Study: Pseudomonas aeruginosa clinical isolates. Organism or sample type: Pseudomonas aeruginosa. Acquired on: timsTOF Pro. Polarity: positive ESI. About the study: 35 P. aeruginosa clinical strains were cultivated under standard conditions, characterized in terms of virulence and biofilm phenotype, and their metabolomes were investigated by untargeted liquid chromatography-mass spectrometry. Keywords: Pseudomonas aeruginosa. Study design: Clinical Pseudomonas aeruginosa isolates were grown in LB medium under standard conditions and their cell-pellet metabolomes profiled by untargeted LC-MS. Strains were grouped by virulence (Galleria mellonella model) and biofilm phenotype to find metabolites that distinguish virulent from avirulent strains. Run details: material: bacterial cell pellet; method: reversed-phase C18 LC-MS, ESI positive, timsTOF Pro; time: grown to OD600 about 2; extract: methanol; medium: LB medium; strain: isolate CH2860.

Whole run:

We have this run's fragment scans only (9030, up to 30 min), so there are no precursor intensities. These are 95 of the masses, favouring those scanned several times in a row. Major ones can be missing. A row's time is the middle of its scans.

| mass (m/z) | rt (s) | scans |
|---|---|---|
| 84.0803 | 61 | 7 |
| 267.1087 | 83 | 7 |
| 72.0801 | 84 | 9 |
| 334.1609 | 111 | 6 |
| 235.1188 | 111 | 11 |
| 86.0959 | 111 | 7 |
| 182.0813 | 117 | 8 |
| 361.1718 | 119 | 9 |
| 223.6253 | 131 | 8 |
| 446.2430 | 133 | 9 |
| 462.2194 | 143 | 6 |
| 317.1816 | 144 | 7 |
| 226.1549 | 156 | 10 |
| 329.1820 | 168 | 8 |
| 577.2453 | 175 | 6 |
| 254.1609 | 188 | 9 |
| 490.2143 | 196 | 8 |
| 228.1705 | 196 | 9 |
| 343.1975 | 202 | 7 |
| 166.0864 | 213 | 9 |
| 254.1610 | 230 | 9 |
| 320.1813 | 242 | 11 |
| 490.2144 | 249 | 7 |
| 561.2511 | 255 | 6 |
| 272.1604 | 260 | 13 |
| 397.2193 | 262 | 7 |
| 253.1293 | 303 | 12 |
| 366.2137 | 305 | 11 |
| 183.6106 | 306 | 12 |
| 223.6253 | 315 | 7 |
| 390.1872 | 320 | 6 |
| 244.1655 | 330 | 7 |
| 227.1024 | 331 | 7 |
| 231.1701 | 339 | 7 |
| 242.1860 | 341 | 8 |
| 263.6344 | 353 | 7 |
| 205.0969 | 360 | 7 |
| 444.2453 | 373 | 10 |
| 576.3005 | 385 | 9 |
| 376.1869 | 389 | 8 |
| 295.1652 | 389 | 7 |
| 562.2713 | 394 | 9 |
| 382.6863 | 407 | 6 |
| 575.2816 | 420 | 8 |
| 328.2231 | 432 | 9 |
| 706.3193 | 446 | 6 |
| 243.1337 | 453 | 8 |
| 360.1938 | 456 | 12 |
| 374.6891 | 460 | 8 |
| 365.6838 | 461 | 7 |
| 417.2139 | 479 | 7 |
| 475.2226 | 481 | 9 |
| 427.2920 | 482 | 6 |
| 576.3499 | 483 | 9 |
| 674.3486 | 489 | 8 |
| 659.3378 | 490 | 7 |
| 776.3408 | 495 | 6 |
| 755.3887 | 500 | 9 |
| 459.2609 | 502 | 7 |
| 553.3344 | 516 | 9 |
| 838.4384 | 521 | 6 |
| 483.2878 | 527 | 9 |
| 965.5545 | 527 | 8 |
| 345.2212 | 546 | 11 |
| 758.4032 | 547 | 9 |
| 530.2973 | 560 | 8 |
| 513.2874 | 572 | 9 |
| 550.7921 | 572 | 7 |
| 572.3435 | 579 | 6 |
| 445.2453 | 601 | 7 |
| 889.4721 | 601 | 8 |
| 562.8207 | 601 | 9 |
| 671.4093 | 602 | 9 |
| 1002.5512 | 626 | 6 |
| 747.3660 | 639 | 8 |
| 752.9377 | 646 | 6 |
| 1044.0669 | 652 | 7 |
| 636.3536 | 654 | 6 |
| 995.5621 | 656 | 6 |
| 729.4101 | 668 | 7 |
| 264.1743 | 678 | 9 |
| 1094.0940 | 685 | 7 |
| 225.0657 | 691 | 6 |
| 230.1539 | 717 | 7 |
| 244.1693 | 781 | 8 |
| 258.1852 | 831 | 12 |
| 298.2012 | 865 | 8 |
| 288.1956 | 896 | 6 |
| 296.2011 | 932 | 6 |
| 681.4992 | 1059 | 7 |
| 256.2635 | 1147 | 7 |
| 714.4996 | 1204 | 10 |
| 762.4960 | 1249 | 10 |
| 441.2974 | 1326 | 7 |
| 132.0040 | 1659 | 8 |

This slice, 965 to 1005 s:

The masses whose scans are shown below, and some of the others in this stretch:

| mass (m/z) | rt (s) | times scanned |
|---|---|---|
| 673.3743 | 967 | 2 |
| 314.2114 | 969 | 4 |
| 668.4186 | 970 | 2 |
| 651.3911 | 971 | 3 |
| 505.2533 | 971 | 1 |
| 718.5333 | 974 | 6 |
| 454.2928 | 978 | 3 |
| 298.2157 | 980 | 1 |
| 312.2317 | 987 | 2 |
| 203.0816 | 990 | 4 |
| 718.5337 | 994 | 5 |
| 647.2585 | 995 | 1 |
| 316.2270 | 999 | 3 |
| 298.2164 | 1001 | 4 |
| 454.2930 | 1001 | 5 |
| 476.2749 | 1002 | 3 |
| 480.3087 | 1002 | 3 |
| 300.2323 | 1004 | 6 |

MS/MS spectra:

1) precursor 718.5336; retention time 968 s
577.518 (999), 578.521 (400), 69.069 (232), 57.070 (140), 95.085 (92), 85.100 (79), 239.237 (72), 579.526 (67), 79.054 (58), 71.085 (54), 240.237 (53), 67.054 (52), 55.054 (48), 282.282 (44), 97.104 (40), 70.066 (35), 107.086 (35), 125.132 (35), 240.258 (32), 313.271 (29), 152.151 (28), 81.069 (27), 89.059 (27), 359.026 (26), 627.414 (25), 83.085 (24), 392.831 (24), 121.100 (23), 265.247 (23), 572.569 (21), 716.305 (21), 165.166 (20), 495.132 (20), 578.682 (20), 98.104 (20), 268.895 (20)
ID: [M+H]+ of PE 34:1, C39H76NO8P (rule-based lipid annotation).
Peak assignments: 55.054 C4H7+; 57.070 C4H9+; 67.054 C5H7+; 69.069 C5H9+; 71.085 C5H11+; 79.054 C6H7+; 95.085 C7H11+; 239.237 C16H31O+; 577.518 C37H69O4+

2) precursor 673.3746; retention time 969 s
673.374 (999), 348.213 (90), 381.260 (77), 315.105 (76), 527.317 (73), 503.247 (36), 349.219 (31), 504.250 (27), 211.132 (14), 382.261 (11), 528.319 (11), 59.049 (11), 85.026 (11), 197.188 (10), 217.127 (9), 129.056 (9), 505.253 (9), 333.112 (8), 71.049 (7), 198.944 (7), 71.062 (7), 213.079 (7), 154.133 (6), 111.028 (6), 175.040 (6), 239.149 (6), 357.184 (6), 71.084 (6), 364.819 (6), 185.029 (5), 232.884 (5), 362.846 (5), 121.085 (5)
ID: Tentatively Rha-Rha-C10-C10, CCCCCCCC(CC(=O)O)OC(=O)CC(CCCCCCC)OC1OC(C)C(O)C(O)C1OC1OC(C)C(O)C(O)C1O or a related isomer (C32H58O13, [M+Na]+). Confidence 0.61. Class: Fatty Acyls.
Peak assignments: 59.049 C3H7O+; 71.049 C4H7O+; 85.026 C2H6NaO2+; 129.056 C6H9O3+; 175.040 C10H7O3+; 185.029 C4H9O8+; 239.149 C10H23O6+; 315.105 C12H20NaO8+; 333.112 C21H17O4+; 381.260 C20H38NaO5+; 527.317 C26H48NaO9+; 673.374 C32H58NaO13+ (precursor)

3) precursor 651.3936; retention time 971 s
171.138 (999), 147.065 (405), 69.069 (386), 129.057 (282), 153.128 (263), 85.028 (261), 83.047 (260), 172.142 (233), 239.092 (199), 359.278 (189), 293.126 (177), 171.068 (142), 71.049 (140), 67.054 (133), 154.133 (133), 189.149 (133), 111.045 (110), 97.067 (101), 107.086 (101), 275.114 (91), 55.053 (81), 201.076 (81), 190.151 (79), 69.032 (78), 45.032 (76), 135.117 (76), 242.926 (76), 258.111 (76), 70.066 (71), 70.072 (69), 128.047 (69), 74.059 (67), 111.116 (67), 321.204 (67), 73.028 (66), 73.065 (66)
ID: Appears at about the same time as scan 2, and the two masses fit one molecule, C32H58O13, as [M+Na]+ there and [M+H]+ here. So this ion is probably C32H59O13+.
Peak assignments: 67.054 C5H7+; 69.069 C5H9+; 71.049 C4H7O+; 73.028 C3H5O2+; 73.065 C4H9O+; 85.028 C4H5O2+; 107.086 C8H11+; 111.045 C6H7O2+; 135.117 C10H15+; 147.065 C6H11O4+; 153.128 C10H17O+; 171.138 C10H19O2+; 189.149 C10H21O3+; 201.076 C9H13O5+; 239.092 C12H15O5+; 359.278 C20H39O5+
Structure candidates for C32H58O13 [M+H]+, most likely first: Rha-Rha-C10-C10, CCCCCCCC(CC(=O)O)OC(=O)CC(CCCCCCC)OC1OC(C)C(O)C(O)C1OC1OC(C)C(O)C(O)C1O: 0.35; CCCCCCCC(CC(=O)O)OC(=O)CC(CCCCCCC)OC1OC(C)C(O)C(OC2OC(C)C(O)C(O)C2O)C1O: 0.09; not listed: 0.56

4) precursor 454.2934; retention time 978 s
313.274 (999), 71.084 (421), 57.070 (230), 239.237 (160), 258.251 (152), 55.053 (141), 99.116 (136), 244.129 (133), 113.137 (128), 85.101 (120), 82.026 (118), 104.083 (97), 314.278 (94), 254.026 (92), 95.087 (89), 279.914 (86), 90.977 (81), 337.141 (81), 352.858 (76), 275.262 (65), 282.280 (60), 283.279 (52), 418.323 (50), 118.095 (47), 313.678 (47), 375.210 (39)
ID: Fragments are those of a lysophosphatidylethanolamine. Mass fits LPE 16:0, C21H44NO7P, as [M+H]+.
Peak assignments: 57.070 C4H9+; 85.101 C6H13+; 99.116 C7H15+; 239.237 C16H31O+; 282.280 C18H36NO+; 313.274 C19H37O3+

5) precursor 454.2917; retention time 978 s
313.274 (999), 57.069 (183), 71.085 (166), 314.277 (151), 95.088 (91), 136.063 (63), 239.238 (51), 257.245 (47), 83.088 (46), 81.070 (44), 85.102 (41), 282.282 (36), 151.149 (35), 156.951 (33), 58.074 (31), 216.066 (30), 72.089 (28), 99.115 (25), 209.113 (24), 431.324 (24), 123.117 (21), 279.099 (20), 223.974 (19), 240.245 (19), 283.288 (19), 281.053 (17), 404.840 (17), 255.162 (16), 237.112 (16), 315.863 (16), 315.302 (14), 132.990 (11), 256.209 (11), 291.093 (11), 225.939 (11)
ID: [M+H]+ of LPE 16:0, C21H44NO7P (rule-based lipid annotation). The spectrum gives chain length, not branching or attachment site.
Peak assignments: 57.069 C4H9+; 71.085 C5H11+; 81.070 C6H9+; 85.102 C6H13+; 239.238 C16H31O+; 313.274 C19H37O3+

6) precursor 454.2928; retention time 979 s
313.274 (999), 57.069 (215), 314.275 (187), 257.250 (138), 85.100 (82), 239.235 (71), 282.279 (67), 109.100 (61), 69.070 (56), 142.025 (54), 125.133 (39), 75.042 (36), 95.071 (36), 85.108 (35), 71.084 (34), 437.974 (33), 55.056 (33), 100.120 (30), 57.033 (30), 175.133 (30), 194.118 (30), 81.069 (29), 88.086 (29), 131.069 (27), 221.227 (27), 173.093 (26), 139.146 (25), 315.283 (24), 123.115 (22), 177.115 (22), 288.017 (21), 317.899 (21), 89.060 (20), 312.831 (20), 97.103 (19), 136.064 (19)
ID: Level 3: LPE 16:0 | C21H44NO7P | [M+H]+.
Peak assignments: 57.069 C4H9+; 69.070 C5H9+; 282.279 C18H36NO+; 313.274 C19H37O3+

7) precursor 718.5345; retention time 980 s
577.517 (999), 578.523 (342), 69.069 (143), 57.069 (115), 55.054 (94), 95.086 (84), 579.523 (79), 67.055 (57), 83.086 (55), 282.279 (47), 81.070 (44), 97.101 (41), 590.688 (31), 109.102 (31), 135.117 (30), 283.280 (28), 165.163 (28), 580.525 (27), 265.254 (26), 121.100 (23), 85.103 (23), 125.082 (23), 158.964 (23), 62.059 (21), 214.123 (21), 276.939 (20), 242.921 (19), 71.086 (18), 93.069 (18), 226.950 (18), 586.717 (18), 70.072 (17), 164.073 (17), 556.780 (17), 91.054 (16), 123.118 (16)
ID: [M+H]+ of PE 34:1, C39H76NO8P (rule-based lipid annotation).
Peak assignments: 55.054 C4H7+; 67.055 C5H7+; 69.069 C5H9+; 81.070 C6H9+; 83.086 C6H11+; 95.086 C7H11+; 97.101 C7H13+; 282.279 C18H36NO+; 577.517 C37H69O4+

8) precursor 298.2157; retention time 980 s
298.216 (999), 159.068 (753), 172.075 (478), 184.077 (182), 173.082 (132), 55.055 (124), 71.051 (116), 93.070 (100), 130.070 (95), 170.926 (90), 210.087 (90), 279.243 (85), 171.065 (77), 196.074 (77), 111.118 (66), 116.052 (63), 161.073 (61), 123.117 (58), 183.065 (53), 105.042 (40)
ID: Likely formula C20H27NO ([M+H]+, ion C20H28NO+). Confidence 0.96. Class: Quinolines and derivatives.
Peak assignments: 55.055 C4H7+; 93.070 C7H9+; 123.117 C9H15+; 159.068 C10H9NO+•; 172.075 C11H10NO+; 298.216 C20H28NO+ (precursor)
Structure candidates for C20H27NO [M+H]+, most likely first: 2-undec-3-enyl-1H-quinolin-4-one, CCCCCCCC=CCCc1cc(=O)c2ccccc2[nH]1: 0.17; 2-[(Z)-undec-4-enyl]-1H-quinolin-4-one, CCCCCCC=CCCCc1cc(=O)c2ccccc2[nH]1: 0.11; not listed: 0.72

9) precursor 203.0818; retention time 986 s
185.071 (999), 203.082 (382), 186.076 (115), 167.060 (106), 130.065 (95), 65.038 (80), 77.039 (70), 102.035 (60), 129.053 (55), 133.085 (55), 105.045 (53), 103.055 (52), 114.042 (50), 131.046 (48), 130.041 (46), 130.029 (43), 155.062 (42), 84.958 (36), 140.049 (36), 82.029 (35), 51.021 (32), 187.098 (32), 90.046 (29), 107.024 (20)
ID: Level 3: C11H10N2O2 | [M+H]+ | Vasicinone or isomer | O=c1c2ccccc2nc2n1CCC2O. Compound class: Diazanaphthalenes.
Peak assignments: 65.038 C5H5+; 77.039 C6H5+; 82.029 C4H4NO+; 102.035 C7H4N+; 103.055 C8H7+; 130.065 C9H8N+ loss of C2H3NO2; 140.049 C10H6N+ loss of CH5NO2; 167.060 C11H7N2+ loss of 2 H2O; 185.071 C11H9N2O+ loss of H2O; 203.082 C11H11N2O2+ (precursor)

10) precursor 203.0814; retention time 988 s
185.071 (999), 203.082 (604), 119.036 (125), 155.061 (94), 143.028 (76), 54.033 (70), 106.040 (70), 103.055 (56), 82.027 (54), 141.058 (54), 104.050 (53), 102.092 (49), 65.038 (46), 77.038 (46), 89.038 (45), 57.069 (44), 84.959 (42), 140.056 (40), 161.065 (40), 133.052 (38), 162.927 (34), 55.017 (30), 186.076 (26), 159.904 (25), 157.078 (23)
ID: Likely formula C11H10N2O2 ([M+H]+, ion C11H11N2O2+). Confidence 0.93.
Peak assignments: 54.033 C3H4N+; 65.038 C5H5+; 77.038 C6H5+; 89.038 C7H5+; 104.050 C7H6N+ loss of C4H5NO2; 119.036 C7H5NO+•; 155.061 C10H7N2+ loss of CH4O2; 185.071 C11H9N2O+ loss of H2O; 203.082 C11H11N2O2+ (precursor)
Structure candidates for C11H10N2O2 [M+H]+, most likely first: Vasicinone, O=c1c2ccccc2nc2n1CCC2O: 0.29; not listed: 0.71

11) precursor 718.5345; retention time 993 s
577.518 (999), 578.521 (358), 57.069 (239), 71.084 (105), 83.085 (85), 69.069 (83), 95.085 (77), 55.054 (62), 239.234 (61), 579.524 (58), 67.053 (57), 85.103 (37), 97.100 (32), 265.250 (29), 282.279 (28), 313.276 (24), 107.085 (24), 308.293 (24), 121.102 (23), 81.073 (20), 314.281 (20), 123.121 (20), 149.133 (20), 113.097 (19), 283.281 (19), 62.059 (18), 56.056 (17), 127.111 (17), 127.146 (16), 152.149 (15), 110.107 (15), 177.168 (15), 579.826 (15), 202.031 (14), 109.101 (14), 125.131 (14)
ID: Fragments are those of a phosphatidylethanolamine. Mass fits PE 34:1, C39H76NO8P, as [M+H]+. Sum composition; the individual chains are not resolved.
Peak assignments: 55.054 C4H7+; 57.069 C4H9+; 67.053 C5H7+; 69.069 C5H9+; 83.085 C6H11+; 95.085 C7H11+; 577.518 C37H69O4+

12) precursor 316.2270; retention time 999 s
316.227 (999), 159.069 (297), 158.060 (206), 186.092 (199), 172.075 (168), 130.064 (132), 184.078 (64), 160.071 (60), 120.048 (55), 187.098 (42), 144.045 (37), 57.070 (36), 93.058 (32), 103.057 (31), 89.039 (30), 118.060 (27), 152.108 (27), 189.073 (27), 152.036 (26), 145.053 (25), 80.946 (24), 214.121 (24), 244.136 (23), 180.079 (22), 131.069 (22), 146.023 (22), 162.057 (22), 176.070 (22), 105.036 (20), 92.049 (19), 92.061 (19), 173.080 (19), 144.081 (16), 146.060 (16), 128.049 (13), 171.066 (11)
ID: Likely formula C20H29NO2 ([M+H]+, ion C20H30NO2+). Confidence 0.96. Class: Quinolines and derivatives.
Peak assignments: 57.070 C4H9+; 89.039 C7H5+; 92.049 C6H6N+; 93.058 C6H7N+•; 128.049 C9H6N+; 144.045 C9H6NO+; 144.081 C10H10N+; 146.060 C9H8NO+; 152.108 C9H14NO+; 158.060 C10H8NO+; 159.069 C10H9NO+•; 172.075 C11H10NO+; 176.070 C10H10NO2+; 186.092 C12H12NO+; 316.227 C20H30NO2+ (precursor)
Structure candidates for C20H29NO2 [M+H]+, most likely first: 1-hydroxy-2-undecylquinolin-4-one, CCCCCCCCCCCc1cc(=O)c2ccccc2n1O: 0.46; not listed: 0.54

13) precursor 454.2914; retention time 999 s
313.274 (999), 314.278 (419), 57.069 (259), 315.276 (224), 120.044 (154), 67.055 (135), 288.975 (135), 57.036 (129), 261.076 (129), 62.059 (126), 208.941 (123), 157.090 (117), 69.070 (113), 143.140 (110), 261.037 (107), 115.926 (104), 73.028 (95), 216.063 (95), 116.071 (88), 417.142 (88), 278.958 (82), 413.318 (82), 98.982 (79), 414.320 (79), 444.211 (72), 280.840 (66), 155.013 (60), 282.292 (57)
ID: Level 3: LPE 16:0 | C21H44NO7P | [M+H]+.
Peak assignments: 62.059 C2H8NO+; 67.055 C5H7+; 69.070 C5H9+; 73.028 C3H5O2+; 116.071 C5H10NO2+; 120.044 C7H6NO+; 216.063 C5H15NO6P+; 313.274 C19H37O3+

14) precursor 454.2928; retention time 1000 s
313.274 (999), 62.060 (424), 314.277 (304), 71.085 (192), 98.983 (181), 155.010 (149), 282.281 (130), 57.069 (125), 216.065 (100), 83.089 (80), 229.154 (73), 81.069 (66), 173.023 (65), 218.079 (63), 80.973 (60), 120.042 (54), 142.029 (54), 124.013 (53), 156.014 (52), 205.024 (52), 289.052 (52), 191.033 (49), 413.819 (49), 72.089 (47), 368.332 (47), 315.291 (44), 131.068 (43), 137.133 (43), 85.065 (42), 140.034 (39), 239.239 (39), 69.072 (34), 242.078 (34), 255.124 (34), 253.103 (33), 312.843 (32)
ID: Level 3: LPE 16:0 | C21H44NO7P | [M+H]+. The spectrum gives chain length, not branching or attachment site.
Peak assignments: 62.060 C2H8NO+; 71.085 C5H11+; 80.973 H2O3P+; 81.069 C6H9+; 85.065 C5H9O+; 98.983 H4O4P+; 137.133 C10H17+; 155.010 C3H8O5P+; 218.079 C5H17NO6P+; 313.274 C19H37O3+; 315.291 C19H39O3+

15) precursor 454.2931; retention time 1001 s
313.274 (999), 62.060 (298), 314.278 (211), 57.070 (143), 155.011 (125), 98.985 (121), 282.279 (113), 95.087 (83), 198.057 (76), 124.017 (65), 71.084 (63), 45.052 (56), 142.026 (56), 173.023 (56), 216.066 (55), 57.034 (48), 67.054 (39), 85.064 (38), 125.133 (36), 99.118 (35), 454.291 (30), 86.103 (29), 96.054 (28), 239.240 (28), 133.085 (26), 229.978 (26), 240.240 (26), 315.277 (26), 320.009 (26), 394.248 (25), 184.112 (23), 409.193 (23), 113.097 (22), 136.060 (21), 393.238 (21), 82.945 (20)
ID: lysophosphatidylethanolamine; LPE 16:0; C21H44NO7P; [M+H]+.
Peak assignments: 57.034 C3H5O+; 57.070 C4H9+; 62.060 C2H8NO+; 124.017 C2H7NO3P+; 142.026 C2H9NO4P+; 155.011 C3H8O5P+; 282.279 C18H36NO+; 313.274 C19H37O3+; 454.291 C21H45NO7P+ (precursor)

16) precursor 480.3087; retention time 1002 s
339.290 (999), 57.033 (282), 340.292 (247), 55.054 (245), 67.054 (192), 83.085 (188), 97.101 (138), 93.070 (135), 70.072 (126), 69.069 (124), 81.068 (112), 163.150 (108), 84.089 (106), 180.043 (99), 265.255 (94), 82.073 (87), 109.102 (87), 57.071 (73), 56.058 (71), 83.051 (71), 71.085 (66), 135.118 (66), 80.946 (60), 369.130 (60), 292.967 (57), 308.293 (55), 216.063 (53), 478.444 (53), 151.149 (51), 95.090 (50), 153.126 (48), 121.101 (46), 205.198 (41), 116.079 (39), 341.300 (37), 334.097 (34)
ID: lysophosphatidylethanolamine; LPE 18:1; C23H46NO7P; [M+H]+. The chain is known only by its carbons and double bonds.
Peak assignments: 55.054 C4H7+; 57.033 C3H5O+; 57.071 C4H9+; 67.054 C5H7+; 69.069 C5H9+; 71.085 C5H11+; 83.085 C6H11+; 93.070 C7H9+; 97.101 C7H13+; 109.102 C8H13+; 121.101 C9H13+; 151.149 C11H19+; 216.063 C5H15NO6P+; 339.290 C21H39O3+

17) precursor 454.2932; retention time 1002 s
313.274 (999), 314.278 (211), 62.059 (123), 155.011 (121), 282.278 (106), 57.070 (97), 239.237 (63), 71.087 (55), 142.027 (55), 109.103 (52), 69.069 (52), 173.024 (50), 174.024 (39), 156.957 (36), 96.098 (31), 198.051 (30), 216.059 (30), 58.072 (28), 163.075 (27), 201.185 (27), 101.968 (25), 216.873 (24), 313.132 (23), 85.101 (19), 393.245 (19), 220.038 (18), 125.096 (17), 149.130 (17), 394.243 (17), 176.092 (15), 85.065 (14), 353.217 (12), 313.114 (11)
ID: [M+H]+ of LPE 16:0, C21H44NO7P (rule-based lipid annotation). Branching and the place of the chain on the backbone are not determined.
Peak assignments: 57.070 C4H9+; 62.059 C2H8NO+; 69.069 C5H9+; 155.011 C3H8O5P+; 239.237 C16H31O+; 313.274 C19H37O3+

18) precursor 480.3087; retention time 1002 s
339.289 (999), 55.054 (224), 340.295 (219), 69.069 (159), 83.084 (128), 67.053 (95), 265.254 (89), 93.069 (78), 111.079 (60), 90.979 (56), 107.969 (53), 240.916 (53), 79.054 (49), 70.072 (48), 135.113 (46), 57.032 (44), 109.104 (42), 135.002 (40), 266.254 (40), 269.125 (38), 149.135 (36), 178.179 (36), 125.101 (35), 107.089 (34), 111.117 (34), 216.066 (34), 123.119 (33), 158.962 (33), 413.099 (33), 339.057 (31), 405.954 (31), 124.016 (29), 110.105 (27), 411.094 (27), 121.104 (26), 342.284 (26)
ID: [M+H]+ of LPE 18:1, C23H46NO7P (rule-based lipid annotation). Double-bond position and branching are not determined.
Peak assignments: 55.054 C4H7+; 67.053 C5H7+; 69.069 C5H9+; 79.054 C6H7+; 93.069 C7H9+; 265.254 C18H33O+; 339.289 C21H39O3+

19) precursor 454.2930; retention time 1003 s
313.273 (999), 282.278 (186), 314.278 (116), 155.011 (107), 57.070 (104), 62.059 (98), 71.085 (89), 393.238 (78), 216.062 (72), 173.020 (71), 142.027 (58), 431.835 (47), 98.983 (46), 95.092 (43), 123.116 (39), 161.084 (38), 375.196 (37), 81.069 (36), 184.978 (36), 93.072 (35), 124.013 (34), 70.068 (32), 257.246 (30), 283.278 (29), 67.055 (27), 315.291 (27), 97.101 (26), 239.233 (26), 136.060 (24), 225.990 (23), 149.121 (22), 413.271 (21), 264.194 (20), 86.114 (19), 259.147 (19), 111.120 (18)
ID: LPE 16:0, C21H44NO7P, [M+H]+; lysophosphatidylethanolamine by its class-specific fragments. The spectrum gives chain length, not branching or attachment site.
Peak assignments: 57.070 C4H9+; 71.085 C5H11+; 98.983 H4O4P+; 142.027 C2H9NO4P+; 155.011 C3H8O5P+; 173.020 C3H10O6P+; 282.278 C18H36NO+; 313.273 C19H37O3+

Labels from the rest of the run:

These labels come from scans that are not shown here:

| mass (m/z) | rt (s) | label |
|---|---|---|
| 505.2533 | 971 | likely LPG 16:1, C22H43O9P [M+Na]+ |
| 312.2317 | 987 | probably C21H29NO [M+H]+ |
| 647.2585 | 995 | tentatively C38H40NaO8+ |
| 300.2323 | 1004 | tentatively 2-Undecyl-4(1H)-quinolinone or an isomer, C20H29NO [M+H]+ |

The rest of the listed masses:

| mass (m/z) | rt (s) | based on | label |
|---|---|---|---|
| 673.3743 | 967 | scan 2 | tentatively Rha-Rha-C10-C10 or an isomer, C32H58O13 [M+Na]+ |
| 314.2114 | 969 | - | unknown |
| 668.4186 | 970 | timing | probably [M+NH4]+ of the molecule that gives 673.3743 (tentatively Rha-Rha-C10-C10 or an isomer) |
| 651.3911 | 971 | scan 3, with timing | probably [M+H]+ of the molecule that gives 673.3743 (tentatively Rha-Rha-C10-C10 or an isomer) |
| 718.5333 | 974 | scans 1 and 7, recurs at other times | PE 34:1, C39H76NO8P [M+H]+ (perhaps background, or a peak's tail) |
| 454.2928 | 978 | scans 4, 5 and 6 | LPE 16:0, C21H44NO7P [M+H]+ |
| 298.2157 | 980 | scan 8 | probably C20H27NO [M+H]+ |
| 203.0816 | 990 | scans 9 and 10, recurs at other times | tentatively Vasicinone or an isomer, C11H10N2O2 [M+H]+ (perhaps background, or a peak's tail) |
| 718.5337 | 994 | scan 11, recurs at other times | PE 34:1, C39H76NO8P [M+H]+ (perhaps background, or a peak's tail) |
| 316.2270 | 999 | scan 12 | probably C20H29NO2 [M+H]+ |
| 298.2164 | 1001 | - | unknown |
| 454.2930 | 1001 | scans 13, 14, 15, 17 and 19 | LPE 16:0, C21H44NO7P [M+H]+ |
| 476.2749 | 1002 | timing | probably [M+Na]+ of the molecule that gives 454.2930 (LPE 16:0) |
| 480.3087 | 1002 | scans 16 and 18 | LPE 18:1, C23H46NO7P [M+H]+ |

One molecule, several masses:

- At 967 s, 3 masses probably come from one molecule, tentatively Rha-Rha-C10-C10 or an isomer (C32H58O13): 673.3743 [M+Na]+, 651.3911 [M+H]+ and 668.4186 [M+NH4]+.
- At 1001 s, 2 masses probably come from one molecule, LPE 16:0 (C21H44NO7P): 454.2930 [M+H]+ and 476.2749 [M+Na]+.